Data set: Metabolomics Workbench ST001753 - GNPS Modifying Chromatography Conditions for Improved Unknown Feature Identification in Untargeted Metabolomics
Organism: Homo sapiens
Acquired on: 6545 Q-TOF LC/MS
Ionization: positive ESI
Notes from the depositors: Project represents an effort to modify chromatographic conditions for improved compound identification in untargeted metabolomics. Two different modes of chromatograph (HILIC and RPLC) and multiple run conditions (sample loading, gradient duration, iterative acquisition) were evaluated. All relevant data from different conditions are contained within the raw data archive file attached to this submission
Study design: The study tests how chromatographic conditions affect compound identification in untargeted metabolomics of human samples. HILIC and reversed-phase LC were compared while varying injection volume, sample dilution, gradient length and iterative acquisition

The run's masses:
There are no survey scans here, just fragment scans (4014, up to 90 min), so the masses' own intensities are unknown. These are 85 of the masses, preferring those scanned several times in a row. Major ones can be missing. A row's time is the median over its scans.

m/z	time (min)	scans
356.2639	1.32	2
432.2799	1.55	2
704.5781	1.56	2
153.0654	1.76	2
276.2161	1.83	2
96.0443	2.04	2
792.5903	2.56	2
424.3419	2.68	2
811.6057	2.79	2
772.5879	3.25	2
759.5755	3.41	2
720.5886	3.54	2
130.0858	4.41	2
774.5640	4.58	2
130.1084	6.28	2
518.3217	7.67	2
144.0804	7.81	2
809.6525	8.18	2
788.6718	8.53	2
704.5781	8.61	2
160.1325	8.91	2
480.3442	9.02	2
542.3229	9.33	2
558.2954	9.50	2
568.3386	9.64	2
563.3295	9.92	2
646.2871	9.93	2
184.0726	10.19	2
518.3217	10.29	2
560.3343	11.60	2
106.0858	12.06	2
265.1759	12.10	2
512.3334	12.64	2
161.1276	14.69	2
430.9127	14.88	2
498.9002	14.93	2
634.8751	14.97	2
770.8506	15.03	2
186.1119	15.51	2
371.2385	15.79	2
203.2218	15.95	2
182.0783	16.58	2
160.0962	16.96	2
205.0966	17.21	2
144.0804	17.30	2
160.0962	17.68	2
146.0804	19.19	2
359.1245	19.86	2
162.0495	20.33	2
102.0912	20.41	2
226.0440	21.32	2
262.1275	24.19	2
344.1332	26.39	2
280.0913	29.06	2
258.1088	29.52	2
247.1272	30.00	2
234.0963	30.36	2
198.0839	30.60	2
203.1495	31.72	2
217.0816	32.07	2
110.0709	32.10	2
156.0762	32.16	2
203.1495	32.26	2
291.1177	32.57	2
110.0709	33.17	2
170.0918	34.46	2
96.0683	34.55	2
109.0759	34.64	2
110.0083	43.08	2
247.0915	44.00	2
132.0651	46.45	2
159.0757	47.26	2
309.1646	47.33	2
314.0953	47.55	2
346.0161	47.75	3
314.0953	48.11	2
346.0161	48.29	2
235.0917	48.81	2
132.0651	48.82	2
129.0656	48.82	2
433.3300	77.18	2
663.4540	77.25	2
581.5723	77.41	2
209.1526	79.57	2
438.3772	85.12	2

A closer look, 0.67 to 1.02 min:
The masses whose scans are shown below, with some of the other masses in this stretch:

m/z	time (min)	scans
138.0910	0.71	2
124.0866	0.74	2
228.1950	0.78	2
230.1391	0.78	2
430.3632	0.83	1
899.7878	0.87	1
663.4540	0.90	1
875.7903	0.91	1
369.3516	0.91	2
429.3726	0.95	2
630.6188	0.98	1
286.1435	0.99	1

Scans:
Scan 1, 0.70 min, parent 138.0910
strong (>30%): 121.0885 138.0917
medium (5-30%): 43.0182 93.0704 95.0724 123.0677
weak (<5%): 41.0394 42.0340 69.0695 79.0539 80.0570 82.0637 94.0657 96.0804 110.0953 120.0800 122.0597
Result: Likely formula C8H11NO ([M+H]+, ion C8H12NO+). Estimated probability 0.73.
Fragment ions:
41.0394 = C3H5+ (C5H7NO lost)
42.0340 = C2H4N+ (C6H8O lost)
43.0182 = C2H3O+ (C6H9N lost)
69.0695 = C5H9+ (C3H3NO lost)
79.0539 = C6H7+ (C2H5NO lost)
93.0704 = C7H9+ (CH3NO lost)
94.0657 = C6H8N+ (C2H4O lost)
96.0804 = C6H10N+ (C2H2O lost)
110.0953 = C7H12N+ (CO lost)
120.0800 = C8H10N+ (H2O lost)
121.0885 = C8H11N+•
122.0597 = C7H8NO+ (CH4 lost)
123.0677 = C7H9NO+•
138.0917 = precursor
Ranked candidates:
2,4,6-Trimethylpyridine 1-oxide, Cc1cc(C)[n+]([O-])c(C)c1 as [M+H]+: 0.25
1-hydroxy-2,4,5-trimethylpyridin-1-ium, Cc1cc(C)[n+](O)cc1C as [M]+: 0.13
1-hydroxy-2,3,6-trimethylpyridin-1-ium, Cc1ccc(C)[n+](O)c1C as [M]+: 0.09
1-hydroxy-2,3,4-trimethylpyridin-1-ium, Cc1cc[n+](O)c(C)c1C as [M]+: 0.07
2,3,5-trimethyl-1-oxidopyridin-1-ium, Cc1cc(C)c(C)[n+]([O-])c1 as [M+H]+: 0.04
something else: 0.42

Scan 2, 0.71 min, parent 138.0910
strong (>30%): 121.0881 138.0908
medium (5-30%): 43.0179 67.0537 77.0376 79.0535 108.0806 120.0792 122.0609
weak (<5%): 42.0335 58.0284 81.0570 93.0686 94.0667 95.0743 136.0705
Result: Likely formula C8H11NO ([M+H]+, ion C8H12NO+). Estimated probability 0.71.
Fragment ions:
42.0335 = C2H4N+ (C6H8O lost)
43.0179 = C2H3O+ (C6H9N lost)
58.0284 = C2H4NO+ (C6H8 lost)
67.0537 = C5H7+ (C3H5NO lost)
77.0376 = C6H5+ (C2H7NO lost)
79.0535 = C6H7+ (C2H5NO lost)
108.0806 = C7H10N+ (CH2O lost)
121.0881 = C8H11N+•
138.0908 = precursor
Ranked candidates:
2,4,6-Trimethylpyridine 1-oxide, Cc1cc(C)[n+]([O-])c(C)c1 as [M+H]+: 0.25
1-hydroxy-2,4,5-trimethylpyridin-1-ium, Cc1cc(C)[n+](O)cc1C as [M]+: 0.13
1-hydroxy-2,3,6-trimethylpyridin-1-ium, Cc1ccc(C)[n+](O)c1C as [M]+: 0.09
1-hydroxy-2,3,4-trimethylpyridin-1-ium, Cc1cc[n+](O)c(C)c1C as [M]+: 0.07
2,3,5-trimethyl-1-oxidopyridin-1-ium, Cc1cc(C)c(C)[n+]([O-])c1 as [M+H]+: 0.04
something else: 0.42

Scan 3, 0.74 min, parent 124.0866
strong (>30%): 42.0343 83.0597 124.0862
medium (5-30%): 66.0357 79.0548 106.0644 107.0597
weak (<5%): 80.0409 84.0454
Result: The ion is C6H10N3+. May be an in-source fragment. Estimated probability 1.00.
Fragment ions:
42.0343 = C2H4N+ (C4H6N2 lost)
83.0597 = C4H7N2+ (C2H3N lost)
107.0597 = C6H7N2+ (NH3 lost)
124.0862 = precursor

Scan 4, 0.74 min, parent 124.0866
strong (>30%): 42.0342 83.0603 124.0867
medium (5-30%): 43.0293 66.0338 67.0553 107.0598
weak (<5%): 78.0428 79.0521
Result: The ion is C6H10N3+. May be an in-source fragment. Estimated probability 1.00.
Fragment ions:
42.0342 = C2H4N+ (C4H6N2 lost)
66.0338 = C4H4N+ (C2H6N2 lost)
83.0603 = C4H7N2+ (C2H3N lost)
107.0598 = C6H7N2+ (NH3 lost)
124.0867 = precursor

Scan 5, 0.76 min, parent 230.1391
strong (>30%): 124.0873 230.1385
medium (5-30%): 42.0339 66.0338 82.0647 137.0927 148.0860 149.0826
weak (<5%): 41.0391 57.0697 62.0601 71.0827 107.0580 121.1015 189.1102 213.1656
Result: The ion is C12H16N5+. Estimated probability 0.94. Likely class: Diazines.
Fragment ions:
41.0391 = C3H5+ (C9H11N5 lost)
42.0339 = C2H4N+ (C10H12N4 lost)
57.0697 = C4H9+ (C8H7N5 lost)
66.0338 = C4H4N+ (C8H12N4 lost)
82.0647 = C5H8N+ (C7H8N4 lost)
121.1015 = C9H13+ (C3H3N5 lost)
124.0873 = C6H10N3+ (C6H6N2 lost)
148.0860 = C8H10N3+ (C4H6N2 lost)
149.0826 = C7H9N4+ (C5H7N lost)
230.1385 = precursor

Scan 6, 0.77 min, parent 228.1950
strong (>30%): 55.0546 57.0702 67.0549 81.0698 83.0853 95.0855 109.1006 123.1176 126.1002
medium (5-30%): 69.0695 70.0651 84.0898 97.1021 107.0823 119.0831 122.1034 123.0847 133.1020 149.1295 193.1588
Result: The ion is C13H26NO2+. Estimated probability 1.00.
Fragment ions:
55.0546 = C4H7+ (C9H19NO2 lost)
57.0702 = C4H9+ (C9H17NO2 lost)
67.0549 = C5H7+ (C8H19NO2 lost)
69.0695 = C5H9+ (C8H17NO2 lost)
70.0651 = C4H8N+ (C9H18O2 lost)
81.0698 = C6H9+ (C7H17NO2 lost)
83.0853 = C6H11+ (C7H15NO2 lost)
95.0855 = C7H11+ (C6H15NO2 lost)
109.1006 = C8H13+ (C5H13NO2 lost)
123.1176 = C9H15+ (C4H11NO2 lost)
193.1588 = C13H21O+ (H2O + NH3 lost)
Ranked candidates for C13H25NO2 [M+H]+:
13-aminotridec-8-enoic acid, NCCCCC=CCCCCCCC(=O)O: 0.11
12-oxotridecanamide, CC(=O)CCCCCCCCCCC(N)=O: 0.11
something else: 0.78

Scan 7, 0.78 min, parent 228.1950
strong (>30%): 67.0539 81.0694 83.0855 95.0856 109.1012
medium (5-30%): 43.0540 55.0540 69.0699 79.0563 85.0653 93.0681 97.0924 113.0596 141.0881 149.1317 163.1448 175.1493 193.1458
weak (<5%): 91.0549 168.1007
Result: The ion is C13H26NO2+. Estimated probability 1.00.
Fragment ions:
43.0540 = C3H7+ (C10H19NO2 lost)
55.0540 = C4H7+ (C9H19NO2 lost)
67.0539 = C5H7+ (C8H19NO2 lost)
69.0699 = C5H9+ (C8H17NO2 lost)
81.0694 = C6H9+ (C7H17NO2 lost)
83.0855 = C6H11+ (C7H15NO2 lost)
85.0653 = C5H9O+ (C8H17NO lost)
95.0856 = C7H11+ (C6H15NO2 lost)
109.1012 = C8H13+ (C5H13NO2 lost)
113.0596 = C6H9O2+ (C7H17N lost)
149.1317 = C11H17+

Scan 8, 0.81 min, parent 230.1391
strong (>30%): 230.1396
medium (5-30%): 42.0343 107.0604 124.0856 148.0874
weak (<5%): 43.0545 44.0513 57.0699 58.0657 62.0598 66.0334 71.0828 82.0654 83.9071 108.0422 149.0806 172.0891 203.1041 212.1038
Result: The ion is C12H16N5+. Estimated probability 0.94. Likely class: Diazines.
Fragment ions:
42.0343 = C2H4N+ (C10H12N4 lost)
43.0545 = C3H7+ (C9H9N5 lost)
57.0699 = C4H9+ (C8H7N5 lost)
58.0657 = C3H8N+ (C9H8N4 lost)
82.0654 = C5H8N+ (C7H8N4 lost)
107.0604 = C6H7N2+ (C6H9N3 lost)
148.0874 = C8H10N3+ (C4H6N2 lost)
230.1396 = precursor

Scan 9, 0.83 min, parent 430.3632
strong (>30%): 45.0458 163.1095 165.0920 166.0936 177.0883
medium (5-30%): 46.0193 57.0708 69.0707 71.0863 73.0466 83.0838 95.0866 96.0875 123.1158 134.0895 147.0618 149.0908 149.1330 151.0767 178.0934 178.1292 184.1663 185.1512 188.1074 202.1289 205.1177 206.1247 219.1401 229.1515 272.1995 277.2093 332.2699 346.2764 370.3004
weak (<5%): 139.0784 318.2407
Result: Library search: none. No confident formula. By mass alone: 149.1330 C11H17+, 123.1158 C9H15+, 71.0863 C5H11+, 69.0707 C5H9+.

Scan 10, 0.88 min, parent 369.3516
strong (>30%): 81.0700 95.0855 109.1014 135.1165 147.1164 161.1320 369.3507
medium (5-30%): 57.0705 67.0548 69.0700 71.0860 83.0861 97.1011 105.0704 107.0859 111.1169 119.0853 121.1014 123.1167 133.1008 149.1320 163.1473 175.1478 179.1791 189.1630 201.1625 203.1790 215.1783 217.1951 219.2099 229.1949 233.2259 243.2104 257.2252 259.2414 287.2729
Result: The ion is C27H45+. Estimated probability 1.00. Likely class: Steroids and steroid derivatives.
Fragment ions:
57.0705 = C4H9+
67.0548 = C5H7+
69.0700 = C5H9+
71.0860 = C5H11+
81.0700 = C6H9+
83.0861 = C6H11+
95.0855 = C7H11+
97.1011 = C7H13+
105.0704 = C8H9+
107.0859 = C8H11+
109.1014 = C8H13+
111.1169 = C8H15+
119.0853 = C9H11+
121.1014 = C9H13+
123.1167 = C9H15+
133.1008 = C10H13+
135.1165 = C10H15+
147.1164 = C11H15+
149.1320 = C11H17+
161.1320 = C12H17+
163.1473 = C12H19+
175.1478 = C13H19+ (C14H26 lost)
179.1791 = C13H23+ (C14H22 lost)
189.1630 = C14H21+ (C13H24 lost)
201.1625 = C15H21+ (C12H24 lost)
203.1790 = C15H23+ (C12H22 lost)
215.1783 = C16H23+ (C11H22 lost)
217.1951 = C16H25+ (C11H20 lost)
219.2099 = C16H27+ (C11H18 lost)
229.1949 = C17H25+ (C10H20 lost)
233.2259 = C17H29+ (C10H16 lost)
243.2104 = C18H27+ (C9H18 lost)
257.2252 = C19H29+ (C8H16 lost)
259.2414 = C19H31+ (C8H14 lost)
287.2729 = C21H35+ (C6H10 lost)
369.3507 = precursor

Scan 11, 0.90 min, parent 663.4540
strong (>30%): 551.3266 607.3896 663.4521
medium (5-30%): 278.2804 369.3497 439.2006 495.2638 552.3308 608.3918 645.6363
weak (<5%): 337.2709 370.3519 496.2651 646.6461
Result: Likely Tris(2,4-di-tert-butylphenyl)phosphate, CC(C)(C)c1ccc(OP(=O)(Oc2ccc(C(C)(C)C)cc2C(C)(C)C)Oc2ccc(C(C)(C)C)cc2C(C)(C)C)c(C(C)(C)C)c1 or a close isomer (C42H63O4P, [M+H]+). Estimated probability 0.80. Likely class: Organic phosphoric acids and derivatives.
Fragment ions:
369.3497 = C27H45+
439.2006 = C26H32O4P+
495.2638 = C30H40O4P+ (C12H24 lost)
551.3266 = C34H48O4P+ (C8H16 lost)
607.3896 = C38H56O4P+ (C4H8 lost)
663.4521 = precursor
Ranked candidates for C42H63O4P [M+H]+:
Tris(2,4-di-tert-butylphenyl)phosphate, CC(C)(C)c1ccc(OP(=O)(Oc2ccc(C(C)(C)C)cc2C(C)(C)C)Oc2ccc(C(C)(C)C)cc2C(C)(C)C)c(C(C)(C)C)c1: 0.43
something else: 0.57

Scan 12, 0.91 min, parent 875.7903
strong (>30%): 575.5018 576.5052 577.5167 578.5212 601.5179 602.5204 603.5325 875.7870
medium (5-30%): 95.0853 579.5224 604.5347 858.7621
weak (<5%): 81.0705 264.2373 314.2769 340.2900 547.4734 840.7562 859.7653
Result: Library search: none. No confident formula. Losses from the precursor: NH3 to 858.7621. By mass alone: 95.0853 C7H11+.

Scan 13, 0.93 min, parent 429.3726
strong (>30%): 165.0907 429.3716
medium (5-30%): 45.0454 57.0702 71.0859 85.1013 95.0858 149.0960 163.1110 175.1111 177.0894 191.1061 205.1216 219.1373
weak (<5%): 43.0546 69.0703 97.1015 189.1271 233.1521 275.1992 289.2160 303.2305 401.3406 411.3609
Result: The ion is C29H49O2+. Estimated probability 0.99. Likely class: Prenol lipids.
Fragment ions:
43.0546 = C3H7+
57.0702 = C4H9+
71.0859 = C5H11+
85.1013 = C6H13+
95.0858 = C7H11+
149.0960 = C10H13O+
163.1110 = C11H15O+
165.0907 = C10H13O2+
175.1111 = C12H15O+
191.1061 = C12H15O2+
205.1216 = C13H17O2+
219.1373 = C14H19O2+
233.1521 = C15H21O2+ (C14H28 lost)
411.3609 = C29H47O+ (H2O lost)
429.3716 = precursor

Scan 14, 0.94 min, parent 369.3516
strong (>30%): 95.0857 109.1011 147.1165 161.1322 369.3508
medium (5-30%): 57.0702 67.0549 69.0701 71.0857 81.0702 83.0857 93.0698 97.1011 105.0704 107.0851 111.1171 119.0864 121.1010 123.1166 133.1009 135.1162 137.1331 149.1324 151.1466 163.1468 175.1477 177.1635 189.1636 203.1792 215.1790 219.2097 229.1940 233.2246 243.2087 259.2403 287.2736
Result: The ion is C27H45+. Estimated probability 1.00. Likely class: Steroids and steroid derivatives.
Fragment ions:
57.0702 = C4H9+
67.0549 = C5H7+
69.0701 = C5H9+
71.0857 = C5H11+
81.0702 = C6H9+
83.0857 = C6H11+
93.0698 = C7H9+
95.0857 = C7H11+
97.1011 = C7H13+
105.0704 = C8H9+
107.0851 = C8H11+
109.1011 = C8H13+
111.1171 = C8H15+
121.1010 = C9H13+
123.1166 = C9H15+
133.1009 = C10H13+
135.1162 = C10H15+
137.1331 = C10H17+
147.1165 = C11H15+
149.1324 = C11H17+
161.1322 = C12H17+
175.1477 = C13H19+ (C14H26 lost)
177.1635 = C13H21+ (C14H24 lost)
189.1636 = C14H21+ (C13H24 lost)
203.1792 = C15H23+ (C12H22 lost)
215.1790 = C16H23+ (C11H22 lost)
219.2097 = C16H27+ (C11H18 lost)
229.1940 = C17H25+ (C10H20 lost)
233.2246 = C17H29+ (C10H16 lost)
259.2403 = C19H31+ (C8H14 lost)
287.2736 = C21H35+ (C6H10 lost)
369.3508 = precursor

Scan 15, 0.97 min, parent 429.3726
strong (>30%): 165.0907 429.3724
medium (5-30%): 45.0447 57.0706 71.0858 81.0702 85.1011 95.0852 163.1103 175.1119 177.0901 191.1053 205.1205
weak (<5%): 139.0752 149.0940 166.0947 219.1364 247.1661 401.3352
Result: The ion is C29H49O2+. Estimated probability 0.99. Likely class: Prenol lipids.
Fragment ions:
57.0706 = C4H9+
71.0858 = C5H11+
81.0702 = C6H9+
85.1011 = C6H13+
95.0852 = C7H11+
165.0907 = C10H13O2+
175.1119 = C12H15O+
177.0901 = C11H13O2+
191.1053 = C12H15O2+
429.3724 = precursor
Ranked candidates:
Cc1c(C)c2c(c(C)c1O)C=CC(C)(CCCC(C)CCCC(C)CCCC(C)C)O2 as [M+H]+: 0.12
Tocopherylquinone, CC1=C(C)C(=O)C(CCC(C)(O)CCCC(C)CCCC(C)CCCC(C)C)=C(C)C1=O as [M+H-H2O]+: 0.09
Cc1c(C)c2c(c(C)c1O)CCC(C)(CCCC(C)CCCC(C)CCCC(C)(C)O)O2 as [M+H-H2O]+: 0.04
13-hydroxy-alpha-tocopherol, Cc1c(C)c2c(c(C)c1O)CCC(C)(CCCC(C)CCCC(C)CCCC(C)CO)O2 as [M+H-H2O]+: 0.03
something else: 0.72

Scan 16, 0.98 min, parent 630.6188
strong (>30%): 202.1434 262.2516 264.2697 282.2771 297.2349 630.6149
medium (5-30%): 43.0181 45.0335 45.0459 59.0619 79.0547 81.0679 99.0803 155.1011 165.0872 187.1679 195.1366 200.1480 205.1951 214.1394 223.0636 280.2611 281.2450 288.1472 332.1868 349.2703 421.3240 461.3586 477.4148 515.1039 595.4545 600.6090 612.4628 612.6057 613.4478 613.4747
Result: Fragments are those of a ceramide. Mass fits Cer 42:2;O2, C42H81NO3, as [M+H-H2O]+.
Fragment ions:
43.0181 = C2H3O+
45.0335 = C2H5O+
79.0547 = C6H7+
99.0803 = C6H11O+
187.1679 = C11H23O2+
195.1366 = C12H19O2+
205.1951 = C15H25+
262.2516 = C18H32N+
264.2697 = C18H34N+
282.2771 = C18H36NO+
600.6090 = C41H78NO+ (CH2O lost)
612.6057 = C42H78NO+ (H2O lost)
630.6149 = precursor

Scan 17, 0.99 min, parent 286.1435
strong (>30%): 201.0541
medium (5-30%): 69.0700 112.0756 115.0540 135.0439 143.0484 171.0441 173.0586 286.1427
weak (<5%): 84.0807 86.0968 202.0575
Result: Putatively Piperine (C17H19NO3, [M+H]+): O=C(C=CC=Cc1ccc2c(c1)OCO2)N1CCCCC1. Class: Alkaloids and derivatives.
Fragment ions:
69.0700 = C5H9+
84.0807 = C5H10N+ tetrahydropyridinium (piperidine type)
86.0968 = C5H12N+
112.0756 = C6H10NO+ (C11H10O2 lost)
115.0540 = C9H7+ (C8H13NO3 lost)
135.0439 = C8H7O2+ (C9H13NO lost)
143.0484 = C10H7O+ (C7H13NO2 lost)
171.0441 = C11H7O2+ (C6H13NO lost)
173.0586 = C11H9O2+ (C6H11NO lost)
201.0541 = C12H9O3+ (C5H11N lost)
286.1427 = precursor

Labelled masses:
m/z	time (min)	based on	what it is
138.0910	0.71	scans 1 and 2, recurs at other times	probably C8H11NO [M+H]+ (perhaps background, or a peak's tail)
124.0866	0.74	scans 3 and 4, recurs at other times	C6H10N3+ (perhaps background, or a peak's tail)
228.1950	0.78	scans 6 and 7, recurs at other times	C13H26NO2+ (perhaps background, or a peak's tail)
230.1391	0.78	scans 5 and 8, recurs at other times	C12H16N5+ (perhaps background, or a peak's tail)
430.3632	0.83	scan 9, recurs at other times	unassigned (perhaps background, or a peak's tail)
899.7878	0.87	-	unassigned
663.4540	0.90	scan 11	likely Tris(2,4-di-tert-butylphenyl)phosphate or an isomer, C42H63O4P [M+H]+, usually a lab contaminant
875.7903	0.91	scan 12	unassigned
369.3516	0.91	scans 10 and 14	C27H45+
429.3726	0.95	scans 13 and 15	C29H49O2+
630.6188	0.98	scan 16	Cer 42:2;O2, C42H81NO3 [M+H-H2O]+
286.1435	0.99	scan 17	putatively Piperine, C17H19NO3 [M+H]+